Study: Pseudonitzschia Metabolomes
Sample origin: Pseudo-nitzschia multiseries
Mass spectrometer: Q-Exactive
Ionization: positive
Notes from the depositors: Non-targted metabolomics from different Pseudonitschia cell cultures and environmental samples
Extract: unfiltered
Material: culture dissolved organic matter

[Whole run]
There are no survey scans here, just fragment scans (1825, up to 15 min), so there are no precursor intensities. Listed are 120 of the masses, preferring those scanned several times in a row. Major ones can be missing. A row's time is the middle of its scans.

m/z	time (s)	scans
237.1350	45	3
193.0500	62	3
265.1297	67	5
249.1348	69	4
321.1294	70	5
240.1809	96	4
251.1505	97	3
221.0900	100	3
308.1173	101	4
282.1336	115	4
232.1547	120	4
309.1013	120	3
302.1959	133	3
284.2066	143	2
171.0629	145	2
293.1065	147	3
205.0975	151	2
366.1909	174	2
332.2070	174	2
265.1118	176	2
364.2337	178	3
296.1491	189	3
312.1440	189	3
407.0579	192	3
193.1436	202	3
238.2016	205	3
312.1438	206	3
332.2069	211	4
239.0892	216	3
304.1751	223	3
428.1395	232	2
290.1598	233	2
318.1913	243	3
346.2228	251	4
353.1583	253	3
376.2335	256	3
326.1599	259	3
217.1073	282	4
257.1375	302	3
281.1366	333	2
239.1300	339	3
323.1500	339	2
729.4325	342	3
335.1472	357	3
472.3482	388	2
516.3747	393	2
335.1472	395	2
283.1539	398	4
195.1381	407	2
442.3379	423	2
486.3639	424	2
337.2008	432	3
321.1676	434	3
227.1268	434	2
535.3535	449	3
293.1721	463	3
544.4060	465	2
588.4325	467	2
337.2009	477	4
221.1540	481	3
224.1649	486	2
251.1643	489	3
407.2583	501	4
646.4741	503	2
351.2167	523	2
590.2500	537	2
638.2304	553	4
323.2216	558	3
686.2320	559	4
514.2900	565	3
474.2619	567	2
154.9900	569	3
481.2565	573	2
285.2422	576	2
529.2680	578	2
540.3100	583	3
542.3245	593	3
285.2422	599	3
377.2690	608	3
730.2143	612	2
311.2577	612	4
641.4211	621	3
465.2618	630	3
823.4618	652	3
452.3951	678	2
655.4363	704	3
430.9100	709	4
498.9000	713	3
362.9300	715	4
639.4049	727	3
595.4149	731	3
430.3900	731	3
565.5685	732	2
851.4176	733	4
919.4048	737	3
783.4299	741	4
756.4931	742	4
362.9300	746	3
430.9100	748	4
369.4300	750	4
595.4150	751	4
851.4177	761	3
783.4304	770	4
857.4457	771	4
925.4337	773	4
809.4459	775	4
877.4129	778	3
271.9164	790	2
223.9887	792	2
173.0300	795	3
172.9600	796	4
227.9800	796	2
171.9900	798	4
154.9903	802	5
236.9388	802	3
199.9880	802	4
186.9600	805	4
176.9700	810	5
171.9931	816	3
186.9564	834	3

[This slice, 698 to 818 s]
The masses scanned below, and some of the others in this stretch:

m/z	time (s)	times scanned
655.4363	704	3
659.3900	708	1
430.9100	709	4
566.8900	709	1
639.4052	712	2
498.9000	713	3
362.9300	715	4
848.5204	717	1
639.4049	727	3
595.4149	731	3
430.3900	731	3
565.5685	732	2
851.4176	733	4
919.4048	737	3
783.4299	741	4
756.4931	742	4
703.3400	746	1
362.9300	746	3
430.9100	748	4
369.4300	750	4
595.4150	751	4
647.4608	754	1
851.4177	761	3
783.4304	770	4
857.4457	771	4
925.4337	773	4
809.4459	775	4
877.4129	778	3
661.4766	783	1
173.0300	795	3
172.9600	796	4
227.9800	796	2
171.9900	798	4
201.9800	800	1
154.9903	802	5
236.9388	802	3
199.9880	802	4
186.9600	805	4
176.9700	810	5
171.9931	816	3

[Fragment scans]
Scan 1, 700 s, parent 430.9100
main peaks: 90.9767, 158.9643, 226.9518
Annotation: Reads as salt cluster ion. Estimated probability 0.80.

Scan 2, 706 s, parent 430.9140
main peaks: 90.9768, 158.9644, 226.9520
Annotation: Reads as salt cluster ion. Estimated probability 0.84.

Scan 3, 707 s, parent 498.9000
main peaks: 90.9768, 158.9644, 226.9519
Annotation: Reads as salt cluster ion. Estimated probability 0.96.

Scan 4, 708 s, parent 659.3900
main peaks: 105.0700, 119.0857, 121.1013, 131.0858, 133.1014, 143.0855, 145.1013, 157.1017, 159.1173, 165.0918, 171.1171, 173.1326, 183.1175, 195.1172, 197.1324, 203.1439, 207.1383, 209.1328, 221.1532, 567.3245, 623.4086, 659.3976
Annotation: Low-mass fragments fit 173.1326 C13H17+, 171.1171 C13H15+, 165.0918 C10H13O2+, 159.1173 C12H15+, 157.1017 C12H13+, 145.1013 C11H13+, 143.0855 C11H11+, 133.1014 C10H13+, 131.0858 C10H11+, 121.1013 C9H13+, 119.0857 C9H11+, 105.0700 C8H9+. Candidate ion formulas, none certain: C48H51O2+ 0.09.

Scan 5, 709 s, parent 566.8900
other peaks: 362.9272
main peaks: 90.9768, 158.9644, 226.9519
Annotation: Reads as salt cluster ion. Estimated probability 0.80.

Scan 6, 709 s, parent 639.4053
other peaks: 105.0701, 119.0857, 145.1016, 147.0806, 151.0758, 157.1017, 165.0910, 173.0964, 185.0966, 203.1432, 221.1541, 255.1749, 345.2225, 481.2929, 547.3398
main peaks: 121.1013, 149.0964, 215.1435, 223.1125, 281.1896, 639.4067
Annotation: Best ion formula, uncertain: C42H55O5+. Estimated probability 0.58.
Annotated peaks: 105.0701 C8H9+ | 119.0857 C9H11+ | 121.1013 C9H13+ | 145.1016 C11H13+ | 147.0806 C10H11O+ | 149.0964 C10H13O+ | 151.0758 C9H11O2+ | 157.1017 C12H13+ | 165.0910 C10H13O2+ | 173.0964 C12H13O+ | 185.0966 C13H13O+ | 203.1432 C14H19O+ | 215.1435 C15H19O+ | 221.1541 C14H21O2+ | 223.1125 C16H15O+ | 255.1749 C18H23O+ | 281.1896 C20H25O+ | 345.2225 C25H29O+ | 639.4067 precursor

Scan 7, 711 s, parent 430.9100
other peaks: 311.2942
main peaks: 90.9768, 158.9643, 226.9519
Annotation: Reads as salt cluster ion. Estimated probability 0.80.

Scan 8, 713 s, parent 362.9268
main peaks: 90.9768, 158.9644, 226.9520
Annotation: Reads as salt cluster ion. Estimated probability 0.94.

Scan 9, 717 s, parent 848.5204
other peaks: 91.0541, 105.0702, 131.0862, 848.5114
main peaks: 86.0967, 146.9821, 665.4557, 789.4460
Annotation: Likely formula C48H76NO8P ([M+Na]+, ion C48H76NNaO8P+). Estimated probability 0.93. Class: Glycerophospholipids.
Annotated peaks: 86.0967 C5H12N+ | 91.0541 C7H7+ | 105.0702 C8H9+ | 131.0862 C10H11+ | 146.9821 C2H5NaO4P+ | 789.4460 C45H67NaO8P+ | 848.5114 precursor

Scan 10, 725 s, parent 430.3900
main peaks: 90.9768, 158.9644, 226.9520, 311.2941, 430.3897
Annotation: [M]+ of C25H52NO4; a weak lead is bis(2-hydroxyethyl)-methyl-(2-octadecanoyloxyethyl)azanium, CCCCCCCCCCCCCCCCCC(=O)OCC[N+](C)(CCO)CCO or something close to it. This scan alone may not settle the call. Estimated probability 0.55.
Annotated peaks: 311.2941 C20H39O2+ | 430.3897 precursor

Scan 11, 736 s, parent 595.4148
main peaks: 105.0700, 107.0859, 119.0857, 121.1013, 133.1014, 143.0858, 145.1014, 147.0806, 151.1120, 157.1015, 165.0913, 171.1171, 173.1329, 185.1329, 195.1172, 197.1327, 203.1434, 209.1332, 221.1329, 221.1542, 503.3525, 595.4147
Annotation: Candidate ion formulas, none certain: C41H55O3+ 0.81; C33H59N2O5S+ 0.09. The first would be C41H54O3 as [M+H]+. If C41H55O3+: assigned ions: 503.3525 C34H47O3+, 221.1542 C14H21O2+, 221.1329 C17H17+, 209.1332 C16H17+, 203.1434 C14H19O+, 197.1327 C15H17+, 195.1172 C15H15+, 185.1329 C14H17+, 173.1329 C13H17+, 171.1171 C13H15+, 165.0913 C10H13O2+, 157.1015 C12H13+, 151.1120 C10H15O+, 147.0806 C10H11O+, 145.1014 C11H13+, 143.0858 C11H11+, 133.1014 C10H13+, 121.1013 C9H13+, 119.0857 C9H11+, 107.0859 C8H11+, 105.0700 C8H9+. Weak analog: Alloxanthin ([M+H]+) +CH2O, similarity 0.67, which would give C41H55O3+.

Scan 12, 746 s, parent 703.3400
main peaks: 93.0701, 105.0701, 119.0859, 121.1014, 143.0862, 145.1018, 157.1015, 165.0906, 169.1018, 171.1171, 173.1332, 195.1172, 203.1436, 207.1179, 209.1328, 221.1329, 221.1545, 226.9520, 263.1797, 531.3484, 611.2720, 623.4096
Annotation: Low-mass fragments fit 173.1332 C13H17+, 171.1171 C13H15+, 169.1018 C13H13+, 157.1015 C12H13+, 145.1018 C11H13+, 143.0862 C11H11+, 121.1014 C9H13+, 119.0859 C9H11+, 105.0701 C8H9+, 93.0701 C7H9+.

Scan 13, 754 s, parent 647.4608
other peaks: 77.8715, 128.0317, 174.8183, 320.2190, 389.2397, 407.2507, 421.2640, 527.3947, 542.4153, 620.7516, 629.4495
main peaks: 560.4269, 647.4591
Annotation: Likely formula C35H64N2O7 ([M+Na]+, ion C35H64N2NaO7+). Estimated probability 0.97.
Annotated peaks: 128.0317 C3H7NNaO3+ | 320.2190 C17H31NNaO3+ | 407.2507 C20H36N2NaO5+ | 629.4495 C35H62N2NaO6+ | 647.4591 precursor
Chance of each structure for C35H64N2O7 [M+Na]+: CCCCC=CCCCCCCCC(=O)OC(CCCCCCCC)CCCCCCC(=O)NCC(=O)NC(CO)C(=O)O (22%) | CC(C)CCCCCCCC=CCCC(=O)OC(CCCCCCCCCC(C)C)CC(=O)NCC(=O)NC(CO)C(=O)O (in silico) (9%) | CCCCCC=CCCCCCCCC(=O)OC(CCCCCCC)CCCCCCC(=O)NCC(=O)NC(CO)C(=O)O (5%) | none of these (64%)

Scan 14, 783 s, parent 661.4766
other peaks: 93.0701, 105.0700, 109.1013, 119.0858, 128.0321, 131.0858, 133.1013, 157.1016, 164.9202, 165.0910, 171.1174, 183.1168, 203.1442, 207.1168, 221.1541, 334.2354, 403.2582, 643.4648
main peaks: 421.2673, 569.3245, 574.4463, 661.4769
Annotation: Best ion formula, uncertain: C36H66N2NaO7+. This scan alone may not settle the call. Estimated probability 0.73.
Annotated peaks: 93.0701 C7H9+ | 105.0700 C8H9+ | 109.1013 C8H13+ | 119.0858 C9H11+ | 128.0321 C3H7NNaO3+ | 131.0858 C10H11+ | 133.1013 C10H13+ | 157.1016 C12H13+ | 165.0910 C10H13O2+ | 171.1174 C13H15+ | 183.1168 C14H15+ | 203.1442 C14H19O+ | 207.1168 C16H15+ | 221.1541 C14H21O2+ | 334.2354 C18H33NNaO3+ | 403.2582 C21H36N2NaO4+ | 421.2673 C21H38N2NaO5+ | 643.4648 C36H64N2NaO6+ | 661.4769 precursor
Chance of each structure for C36H66N2O7 [M+Na]+: CC(C)CCCCCCCC=CCCC(=O)OC(CCCCCCCCCCC(C)C)CC(=O)NCC(=O)NC(CO)C(=O)O (33%) | CCCCCC=CCCCCCCCC(=O)OC(CCCCCCCC)CCCCCCC(=O)NCC(=O)NC(CO)C(=O)O (8%) | none of these (59%)

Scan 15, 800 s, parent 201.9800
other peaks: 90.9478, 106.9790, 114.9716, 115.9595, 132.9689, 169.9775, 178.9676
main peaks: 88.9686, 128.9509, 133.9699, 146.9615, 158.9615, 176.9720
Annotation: Reads as inorganic or metal-containing ion. Estimated probability 0.80.

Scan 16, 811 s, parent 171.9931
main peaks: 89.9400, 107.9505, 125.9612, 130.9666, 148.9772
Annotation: Reads as inorganic or metal-containing ion. Estimated probability 0.80.

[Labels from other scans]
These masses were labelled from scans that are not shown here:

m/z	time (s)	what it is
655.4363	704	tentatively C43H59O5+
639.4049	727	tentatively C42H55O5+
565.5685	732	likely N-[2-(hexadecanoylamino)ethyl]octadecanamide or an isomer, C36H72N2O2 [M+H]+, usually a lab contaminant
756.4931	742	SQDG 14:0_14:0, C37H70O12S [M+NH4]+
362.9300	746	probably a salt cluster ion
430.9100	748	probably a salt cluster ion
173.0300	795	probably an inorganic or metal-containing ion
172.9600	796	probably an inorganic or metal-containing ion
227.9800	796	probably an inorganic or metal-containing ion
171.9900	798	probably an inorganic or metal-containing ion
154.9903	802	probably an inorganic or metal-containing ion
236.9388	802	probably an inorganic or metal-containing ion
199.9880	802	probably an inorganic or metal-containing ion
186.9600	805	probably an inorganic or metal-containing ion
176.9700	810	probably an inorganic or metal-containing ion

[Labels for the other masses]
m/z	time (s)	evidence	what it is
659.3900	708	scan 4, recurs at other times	unassigned (perhaps background, or a peak's tail)
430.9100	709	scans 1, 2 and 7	probably a salt cluster ion
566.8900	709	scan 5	probably a salt cluster ion
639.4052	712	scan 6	tentatively C42H55O5+
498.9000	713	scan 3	probably a salt cluster ion
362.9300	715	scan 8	probably a salt cluster ion
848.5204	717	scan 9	probably C48H76NO8P [M+Na]+
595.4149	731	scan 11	unassigned
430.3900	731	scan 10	tentatively bis(2-hydroxyethyl)-methyl-(2-octadecanoyloxyethyl)azanium or an isomer, C25H52NO4 [M]+, usually a lab contaminant
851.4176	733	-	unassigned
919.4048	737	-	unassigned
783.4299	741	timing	probably [M+2Na-H]+ of the molecule that gives 756.4931 (SQDG 14:0_14:0)
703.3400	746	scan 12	unassigned
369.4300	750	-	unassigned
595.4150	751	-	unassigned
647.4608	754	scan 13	probably C35H64N2O7 [M+Na]+
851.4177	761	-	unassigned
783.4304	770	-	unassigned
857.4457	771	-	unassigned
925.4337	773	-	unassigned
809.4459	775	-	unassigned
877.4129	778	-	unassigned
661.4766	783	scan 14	tentatively C36H66N2NaO7+
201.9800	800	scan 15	probably an inorganic or metal-containing ion
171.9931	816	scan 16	probably an inorganic or metal-containing ion

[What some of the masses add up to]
- At 742 s, 2 masses probably come from one molecule, SQDG 14:0_14:0 (C37H70O12S): 756.4931 [M+NH4]+ and 783.4299 [M+2Na-H]+.